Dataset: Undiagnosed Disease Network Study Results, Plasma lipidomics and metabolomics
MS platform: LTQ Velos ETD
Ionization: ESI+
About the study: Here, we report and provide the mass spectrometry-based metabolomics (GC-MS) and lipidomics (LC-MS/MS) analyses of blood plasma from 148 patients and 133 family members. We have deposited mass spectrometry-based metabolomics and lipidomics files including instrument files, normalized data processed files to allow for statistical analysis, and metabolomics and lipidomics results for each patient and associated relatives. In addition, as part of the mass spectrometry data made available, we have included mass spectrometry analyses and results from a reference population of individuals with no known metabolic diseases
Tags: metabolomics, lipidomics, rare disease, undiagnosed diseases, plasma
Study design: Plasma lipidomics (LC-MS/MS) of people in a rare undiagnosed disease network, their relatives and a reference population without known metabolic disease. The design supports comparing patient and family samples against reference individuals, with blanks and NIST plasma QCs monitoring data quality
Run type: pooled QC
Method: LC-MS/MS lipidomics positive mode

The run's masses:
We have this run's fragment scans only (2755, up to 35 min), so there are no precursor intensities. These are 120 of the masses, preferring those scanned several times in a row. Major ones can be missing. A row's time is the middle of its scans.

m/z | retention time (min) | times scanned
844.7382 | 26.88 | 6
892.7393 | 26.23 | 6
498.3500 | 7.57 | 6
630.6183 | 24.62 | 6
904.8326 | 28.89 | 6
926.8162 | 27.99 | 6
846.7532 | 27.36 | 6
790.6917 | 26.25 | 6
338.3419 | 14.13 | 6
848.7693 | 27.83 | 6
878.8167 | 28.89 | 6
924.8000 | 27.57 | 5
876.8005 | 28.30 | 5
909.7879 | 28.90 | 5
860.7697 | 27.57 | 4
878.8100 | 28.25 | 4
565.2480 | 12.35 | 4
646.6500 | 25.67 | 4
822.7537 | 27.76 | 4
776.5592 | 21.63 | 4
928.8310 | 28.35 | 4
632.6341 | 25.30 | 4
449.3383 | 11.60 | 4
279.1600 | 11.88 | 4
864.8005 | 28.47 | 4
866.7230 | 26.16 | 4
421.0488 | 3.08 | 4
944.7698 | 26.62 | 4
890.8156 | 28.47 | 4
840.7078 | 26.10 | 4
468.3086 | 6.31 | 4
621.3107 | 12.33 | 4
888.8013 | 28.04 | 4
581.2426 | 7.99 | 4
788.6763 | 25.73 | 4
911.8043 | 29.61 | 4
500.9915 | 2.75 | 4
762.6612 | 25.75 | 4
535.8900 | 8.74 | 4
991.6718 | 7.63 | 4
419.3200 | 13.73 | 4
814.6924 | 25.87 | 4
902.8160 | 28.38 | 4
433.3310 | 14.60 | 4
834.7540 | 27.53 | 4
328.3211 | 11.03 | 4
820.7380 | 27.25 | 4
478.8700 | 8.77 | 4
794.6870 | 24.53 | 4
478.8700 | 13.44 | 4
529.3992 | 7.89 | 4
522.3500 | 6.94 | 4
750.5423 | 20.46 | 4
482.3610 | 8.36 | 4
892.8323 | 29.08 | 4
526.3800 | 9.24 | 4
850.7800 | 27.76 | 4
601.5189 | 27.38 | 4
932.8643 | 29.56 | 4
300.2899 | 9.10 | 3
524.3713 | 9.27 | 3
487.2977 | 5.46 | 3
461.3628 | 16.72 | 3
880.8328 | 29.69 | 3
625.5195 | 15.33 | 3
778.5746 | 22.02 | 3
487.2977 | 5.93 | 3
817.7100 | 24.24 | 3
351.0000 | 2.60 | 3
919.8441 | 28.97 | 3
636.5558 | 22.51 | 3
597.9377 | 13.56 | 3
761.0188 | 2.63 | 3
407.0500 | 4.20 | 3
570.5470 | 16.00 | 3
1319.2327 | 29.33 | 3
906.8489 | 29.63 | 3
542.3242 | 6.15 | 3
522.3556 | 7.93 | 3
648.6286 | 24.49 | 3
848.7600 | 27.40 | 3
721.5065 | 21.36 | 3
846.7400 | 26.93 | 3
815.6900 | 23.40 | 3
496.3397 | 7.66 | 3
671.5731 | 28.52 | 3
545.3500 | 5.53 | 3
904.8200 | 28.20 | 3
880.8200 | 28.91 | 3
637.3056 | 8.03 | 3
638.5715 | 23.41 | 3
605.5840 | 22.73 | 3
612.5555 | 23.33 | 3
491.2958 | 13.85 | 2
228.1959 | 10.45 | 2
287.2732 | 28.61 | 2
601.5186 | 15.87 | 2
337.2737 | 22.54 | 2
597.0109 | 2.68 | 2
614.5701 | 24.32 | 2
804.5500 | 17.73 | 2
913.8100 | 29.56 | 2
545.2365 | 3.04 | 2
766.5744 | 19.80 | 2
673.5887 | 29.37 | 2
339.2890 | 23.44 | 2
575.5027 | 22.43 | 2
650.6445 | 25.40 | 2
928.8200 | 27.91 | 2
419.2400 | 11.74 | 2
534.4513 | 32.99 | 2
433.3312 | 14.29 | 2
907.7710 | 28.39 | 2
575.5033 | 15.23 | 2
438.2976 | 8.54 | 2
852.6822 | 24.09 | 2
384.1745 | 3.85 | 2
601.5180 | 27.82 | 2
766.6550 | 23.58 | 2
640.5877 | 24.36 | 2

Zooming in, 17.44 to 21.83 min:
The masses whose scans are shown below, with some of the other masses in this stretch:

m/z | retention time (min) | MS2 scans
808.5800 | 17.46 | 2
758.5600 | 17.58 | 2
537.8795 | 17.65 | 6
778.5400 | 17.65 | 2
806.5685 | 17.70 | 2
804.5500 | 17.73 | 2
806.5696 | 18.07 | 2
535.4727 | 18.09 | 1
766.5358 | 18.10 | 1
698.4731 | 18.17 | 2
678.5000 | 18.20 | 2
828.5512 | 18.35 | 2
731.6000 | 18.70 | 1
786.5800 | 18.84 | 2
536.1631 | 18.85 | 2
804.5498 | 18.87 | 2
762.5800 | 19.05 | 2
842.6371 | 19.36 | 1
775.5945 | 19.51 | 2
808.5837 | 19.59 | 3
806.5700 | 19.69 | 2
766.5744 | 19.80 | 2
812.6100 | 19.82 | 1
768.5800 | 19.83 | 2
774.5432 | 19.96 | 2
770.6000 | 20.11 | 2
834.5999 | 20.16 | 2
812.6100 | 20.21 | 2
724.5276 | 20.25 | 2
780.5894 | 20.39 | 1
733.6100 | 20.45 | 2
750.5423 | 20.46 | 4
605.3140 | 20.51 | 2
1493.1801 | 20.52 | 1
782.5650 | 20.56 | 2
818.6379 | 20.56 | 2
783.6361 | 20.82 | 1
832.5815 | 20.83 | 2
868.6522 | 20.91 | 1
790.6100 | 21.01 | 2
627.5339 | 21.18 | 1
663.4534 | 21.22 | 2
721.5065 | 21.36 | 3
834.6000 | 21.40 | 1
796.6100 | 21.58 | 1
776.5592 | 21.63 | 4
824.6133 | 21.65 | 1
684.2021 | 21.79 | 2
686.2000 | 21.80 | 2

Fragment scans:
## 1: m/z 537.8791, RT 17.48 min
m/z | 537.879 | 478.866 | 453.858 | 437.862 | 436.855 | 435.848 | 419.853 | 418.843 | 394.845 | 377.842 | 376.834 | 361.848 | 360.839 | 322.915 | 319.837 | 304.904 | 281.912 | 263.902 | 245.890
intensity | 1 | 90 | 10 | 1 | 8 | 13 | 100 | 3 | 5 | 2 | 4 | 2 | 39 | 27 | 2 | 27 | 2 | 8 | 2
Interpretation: Likely inorganic or metal-containing ion.

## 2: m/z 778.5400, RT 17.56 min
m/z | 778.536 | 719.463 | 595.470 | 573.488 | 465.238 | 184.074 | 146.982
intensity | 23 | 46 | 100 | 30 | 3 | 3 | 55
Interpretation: Best ion formula, uncertain: C42H78NNaO8P+. Class: Glycerophospholipids.
Peak formulas, by exact mass:
  146.982: C2H5NaO4P+
  719.463: C39H69NaO8P+ loss of C3H9N
  778.536: C42H78NNaO8P+ precursor

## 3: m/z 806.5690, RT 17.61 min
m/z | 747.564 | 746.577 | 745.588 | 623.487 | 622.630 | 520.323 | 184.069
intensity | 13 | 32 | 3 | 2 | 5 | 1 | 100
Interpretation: Best ion formula, uncertain: C46H81NO8P+.

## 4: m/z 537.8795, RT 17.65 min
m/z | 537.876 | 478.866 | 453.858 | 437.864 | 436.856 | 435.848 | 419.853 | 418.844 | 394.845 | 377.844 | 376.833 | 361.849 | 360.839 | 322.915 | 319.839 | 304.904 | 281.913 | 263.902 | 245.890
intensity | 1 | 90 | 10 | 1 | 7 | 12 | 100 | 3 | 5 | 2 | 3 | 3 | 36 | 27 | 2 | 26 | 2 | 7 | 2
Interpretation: Likely inorganic or metal-containing ion.

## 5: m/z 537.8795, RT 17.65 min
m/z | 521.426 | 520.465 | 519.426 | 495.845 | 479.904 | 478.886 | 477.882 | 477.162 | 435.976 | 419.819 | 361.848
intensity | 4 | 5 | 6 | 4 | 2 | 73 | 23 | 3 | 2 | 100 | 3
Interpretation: Likely inorganic or metal-containing ion.

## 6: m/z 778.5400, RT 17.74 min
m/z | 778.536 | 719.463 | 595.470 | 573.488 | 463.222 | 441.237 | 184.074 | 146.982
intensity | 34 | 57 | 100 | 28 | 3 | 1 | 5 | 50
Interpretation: Best ion formula, uncertain: C42H78NNaO8P+. Class: Glycerophospholipids.
Peak formulas, by exact mass:
  146.982: C2H5NaO4P+
  719.463: C39H69NaO8P+ loss of C3H9N
  778.536: C42H78NNaO8P+ precursor

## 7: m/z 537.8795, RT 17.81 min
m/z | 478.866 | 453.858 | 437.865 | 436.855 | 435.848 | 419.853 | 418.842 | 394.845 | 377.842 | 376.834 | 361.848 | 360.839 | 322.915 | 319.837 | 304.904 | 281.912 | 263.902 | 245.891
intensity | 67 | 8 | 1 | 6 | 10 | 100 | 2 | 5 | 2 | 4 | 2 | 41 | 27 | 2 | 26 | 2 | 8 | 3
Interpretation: Likely inorganic or metal-containing ion.

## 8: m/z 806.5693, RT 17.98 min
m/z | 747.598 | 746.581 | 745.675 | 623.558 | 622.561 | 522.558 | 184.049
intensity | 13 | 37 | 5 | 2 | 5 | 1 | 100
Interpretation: Best ion formula, uncertain: C46H81NO8P+.

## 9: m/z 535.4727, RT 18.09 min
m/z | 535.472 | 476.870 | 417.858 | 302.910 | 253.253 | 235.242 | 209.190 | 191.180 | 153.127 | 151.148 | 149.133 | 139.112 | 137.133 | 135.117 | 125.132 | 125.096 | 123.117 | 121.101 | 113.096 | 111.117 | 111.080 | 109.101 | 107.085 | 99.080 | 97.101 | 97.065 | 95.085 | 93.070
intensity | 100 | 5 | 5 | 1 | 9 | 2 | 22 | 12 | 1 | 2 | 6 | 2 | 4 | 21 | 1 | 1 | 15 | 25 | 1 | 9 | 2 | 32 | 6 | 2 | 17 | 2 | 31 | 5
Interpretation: Best ion formula, uncertain: C34H63O4+.
Peak formulas, by exact mass:
  93.070: C7H9+
  95.085: C7H11+
  97.065: C6H9O+
  97.101: C7H13+
  99.080: C6H11O+
  107.085: C8H11+
  109.101: C8H13+
  111.080: C7H11O+
  111.117: C8H15+
  121.101: C9H13+
  123.117: C9H15+
  135.117: C10H15+
  137.133: C10H17+
  139.112: C9H15O+
  149.133: C11H17+
  151.148: C11H19+
  191.180: C14H23+
  209.190: C14H25O+
  235.242: C17H31+
  253.253: C17H33O+
  535.472: C34H63O4+ precursor

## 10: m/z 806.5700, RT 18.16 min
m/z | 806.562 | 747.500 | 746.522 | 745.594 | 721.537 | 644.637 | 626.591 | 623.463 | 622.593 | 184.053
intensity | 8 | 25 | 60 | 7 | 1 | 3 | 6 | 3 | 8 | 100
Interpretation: Best ion formula, uncertain: C46H81NO8P+.
Peak formulas, by exact mass:
  622.593: C43H76NO+
  746.522: C44H75O7P+•
  806.562: C46H81NO8P+ precursor

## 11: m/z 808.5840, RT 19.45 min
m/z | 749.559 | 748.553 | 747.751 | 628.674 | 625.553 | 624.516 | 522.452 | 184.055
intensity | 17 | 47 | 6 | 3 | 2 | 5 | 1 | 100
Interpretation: Best ion formula, uncertain: C46H83NO8P+. This scan alone may not settle the call. Some main peaks are unassigned, so the spectrum may be mixed.

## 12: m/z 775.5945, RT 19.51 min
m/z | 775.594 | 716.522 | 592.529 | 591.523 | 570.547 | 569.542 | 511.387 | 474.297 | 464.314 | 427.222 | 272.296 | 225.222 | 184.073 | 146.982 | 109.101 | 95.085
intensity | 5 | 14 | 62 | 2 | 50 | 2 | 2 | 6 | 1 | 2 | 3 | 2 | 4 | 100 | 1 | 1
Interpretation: Best ion formula, uncertain: C42H84N2O8P+. Class: Glycerophospholipids. This scan alone may not settle the call.
Peak formulas, by exact mass:
  184.073: C5H15NO4P+
  474.297: C24H45NO6P+
  570.547: C35H72NO4+
  592.529: C37H70NO4+
  716.522: C39H75NO8P+ loss of C3H9N
  775.594: C42H84N2O8P+ precursor

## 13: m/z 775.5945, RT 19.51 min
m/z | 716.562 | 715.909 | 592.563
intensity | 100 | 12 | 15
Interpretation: Best ion formula, uncertain: C42H84N2O8P+. This scan alone may not settle the call.

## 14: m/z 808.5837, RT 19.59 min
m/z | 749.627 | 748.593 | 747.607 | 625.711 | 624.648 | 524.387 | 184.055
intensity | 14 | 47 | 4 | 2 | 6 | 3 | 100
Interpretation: Best ion formula, uncertain: C46H83NO8P+. This scan alone may not settle the call. Some main peaks are unassigned, so the spectrum may be mixed.

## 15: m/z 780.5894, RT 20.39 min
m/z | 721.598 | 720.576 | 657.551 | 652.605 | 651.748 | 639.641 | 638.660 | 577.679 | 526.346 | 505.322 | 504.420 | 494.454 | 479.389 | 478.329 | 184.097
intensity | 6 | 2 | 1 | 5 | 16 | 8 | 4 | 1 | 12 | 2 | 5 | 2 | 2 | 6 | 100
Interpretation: Best ion formula, uncertain: C45H83NO7P+. Class: Glycerophospholipids.
Peak formulas, by exact mass:
  184.097: C9H14NO3+
  478.329: C24H49NO6P+
  504.420: C28H59NO4P+
  652.605: C44H78NO2+

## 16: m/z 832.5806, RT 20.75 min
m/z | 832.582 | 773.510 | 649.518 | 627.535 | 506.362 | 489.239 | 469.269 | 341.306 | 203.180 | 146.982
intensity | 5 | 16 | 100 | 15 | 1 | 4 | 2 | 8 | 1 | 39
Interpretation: Tentatively the lipid PC 38:4 (C46H84NO8P, [M+Na]+).
Peak formulas, by exact mass:
  146.982: C2H5NaO4P+
  341.306: C21H41O3+
  489.239: C25H39NaO6P+
  627.535: C41H71O4+
  773.510: C43H75NaO8P+ loss of C3H9N
  832.582: C46H84NNaO8P+ precursor

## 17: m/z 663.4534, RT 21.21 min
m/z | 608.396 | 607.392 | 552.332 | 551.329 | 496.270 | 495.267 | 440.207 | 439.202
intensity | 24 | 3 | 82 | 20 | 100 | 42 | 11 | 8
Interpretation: Likely Tris(2,4-di-tert-butylphenyl)phosphate, CC(C)(C)c1ccc(OP(=O)(Oc2ccc(C(C)(C)C)cc2C(C)(C)C)Oc2ccc(C(C)(C)C)cc2C(C)(C)C)c(C(C)(C)C)c1 (C42H63O4P, [M+H]+).

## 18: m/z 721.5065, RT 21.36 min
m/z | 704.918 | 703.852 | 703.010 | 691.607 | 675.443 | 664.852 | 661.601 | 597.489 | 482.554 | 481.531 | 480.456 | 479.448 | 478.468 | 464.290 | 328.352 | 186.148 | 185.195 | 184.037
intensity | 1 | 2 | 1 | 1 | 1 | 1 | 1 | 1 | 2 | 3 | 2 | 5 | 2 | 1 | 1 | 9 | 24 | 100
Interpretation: Best ion formula, uncertain: C38H73O12+. This scan alone may not settle the call.
Peak formulas, by exact mass:
  184.037: C8H8O5+•
  479.448: C31H59O3+

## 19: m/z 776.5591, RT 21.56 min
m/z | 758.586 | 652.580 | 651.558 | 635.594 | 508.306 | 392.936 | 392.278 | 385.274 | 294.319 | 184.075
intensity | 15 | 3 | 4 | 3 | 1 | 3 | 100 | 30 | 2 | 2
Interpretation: Best ion formula, uncertain: C45H79NO7P+.
Peak formulas, by exact mass:
  385.274: C25H37O3+
  392.278: C23H38NO4+

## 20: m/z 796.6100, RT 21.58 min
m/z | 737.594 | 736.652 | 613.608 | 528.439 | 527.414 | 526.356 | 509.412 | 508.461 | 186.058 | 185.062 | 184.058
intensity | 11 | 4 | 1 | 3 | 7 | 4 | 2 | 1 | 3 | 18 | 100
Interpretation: Best ion formula, uncertain: C46H85NO7P+. The selected precursor is its M+2 isotope peak.

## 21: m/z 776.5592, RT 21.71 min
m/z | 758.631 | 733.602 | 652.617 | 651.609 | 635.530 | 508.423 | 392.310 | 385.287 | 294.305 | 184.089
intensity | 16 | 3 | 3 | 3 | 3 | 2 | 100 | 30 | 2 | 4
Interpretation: Composition C45H79NO7P+; not identified further. This scan alone may not settle the call.

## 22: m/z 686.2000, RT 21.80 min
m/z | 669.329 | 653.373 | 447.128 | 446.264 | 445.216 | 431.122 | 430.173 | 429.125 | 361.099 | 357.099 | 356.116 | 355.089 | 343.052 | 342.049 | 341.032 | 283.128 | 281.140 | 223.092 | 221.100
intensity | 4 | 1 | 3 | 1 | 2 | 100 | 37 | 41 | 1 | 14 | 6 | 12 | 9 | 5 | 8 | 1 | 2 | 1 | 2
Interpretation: Likely siloxane background ion. This scan alone may not settle the call.

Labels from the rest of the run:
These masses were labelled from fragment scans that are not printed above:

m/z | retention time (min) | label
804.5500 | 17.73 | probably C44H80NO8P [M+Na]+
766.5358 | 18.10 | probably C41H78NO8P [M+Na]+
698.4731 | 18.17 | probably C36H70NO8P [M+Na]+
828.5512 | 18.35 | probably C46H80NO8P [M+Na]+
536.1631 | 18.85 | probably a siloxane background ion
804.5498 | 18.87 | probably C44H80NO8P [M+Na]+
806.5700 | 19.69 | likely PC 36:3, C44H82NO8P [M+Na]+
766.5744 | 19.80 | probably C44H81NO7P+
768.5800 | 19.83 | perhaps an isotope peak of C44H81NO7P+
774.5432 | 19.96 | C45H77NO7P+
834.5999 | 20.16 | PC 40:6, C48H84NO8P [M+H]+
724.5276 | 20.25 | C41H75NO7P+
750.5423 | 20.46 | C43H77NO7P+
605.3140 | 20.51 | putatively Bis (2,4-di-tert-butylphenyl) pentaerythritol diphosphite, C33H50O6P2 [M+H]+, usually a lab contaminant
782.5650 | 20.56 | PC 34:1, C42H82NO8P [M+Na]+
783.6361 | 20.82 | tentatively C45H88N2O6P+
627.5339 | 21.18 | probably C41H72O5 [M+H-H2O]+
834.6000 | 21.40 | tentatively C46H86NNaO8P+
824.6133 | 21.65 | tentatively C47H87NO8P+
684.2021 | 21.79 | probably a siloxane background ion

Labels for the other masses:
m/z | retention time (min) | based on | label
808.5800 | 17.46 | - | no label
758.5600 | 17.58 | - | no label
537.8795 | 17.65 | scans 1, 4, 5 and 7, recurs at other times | probably an inorganic or metal-containing ion (perhaps background, or a peak's tail)
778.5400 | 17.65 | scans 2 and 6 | tentatively C42H78NNaO8P+
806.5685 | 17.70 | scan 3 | tentatively C46H81NO8P+
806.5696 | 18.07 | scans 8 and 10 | tentatively C46H81NO8P+
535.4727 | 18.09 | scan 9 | tentatively C34H63O4+
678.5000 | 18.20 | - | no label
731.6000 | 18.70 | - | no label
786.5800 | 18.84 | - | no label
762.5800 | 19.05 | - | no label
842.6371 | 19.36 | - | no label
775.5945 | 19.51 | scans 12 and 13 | tentatively C42H84N2O8P+
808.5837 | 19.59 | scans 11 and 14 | tentatively C46H83NO8P+ (the spectrum may be mixed)
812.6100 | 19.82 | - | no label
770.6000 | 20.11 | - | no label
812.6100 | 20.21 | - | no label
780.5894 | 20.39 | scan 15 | tentatively C45H83NO7P+
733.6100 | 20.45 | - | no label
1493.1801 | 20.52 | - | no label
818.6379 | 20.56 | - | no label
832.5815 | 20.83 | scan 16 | tentatively PC 38:4, C46H84NO8P [M+Na]+
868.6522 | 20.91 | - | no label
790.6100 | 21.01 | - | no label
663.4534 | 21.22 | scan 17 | likely Tris(2,4-di-tert-butylphenyl)phosphate, C42H63O4P [M+H]+, usually a lab contaminant
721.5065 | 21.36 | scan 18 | tentatively C38H73O12+
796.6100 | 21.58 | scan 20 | perhaps an isotope peak of C46H85NO7P+
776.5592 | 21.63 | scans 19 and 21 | tentatively C45H79NO7P+
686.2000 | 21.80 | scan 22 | probably a siloxane background ion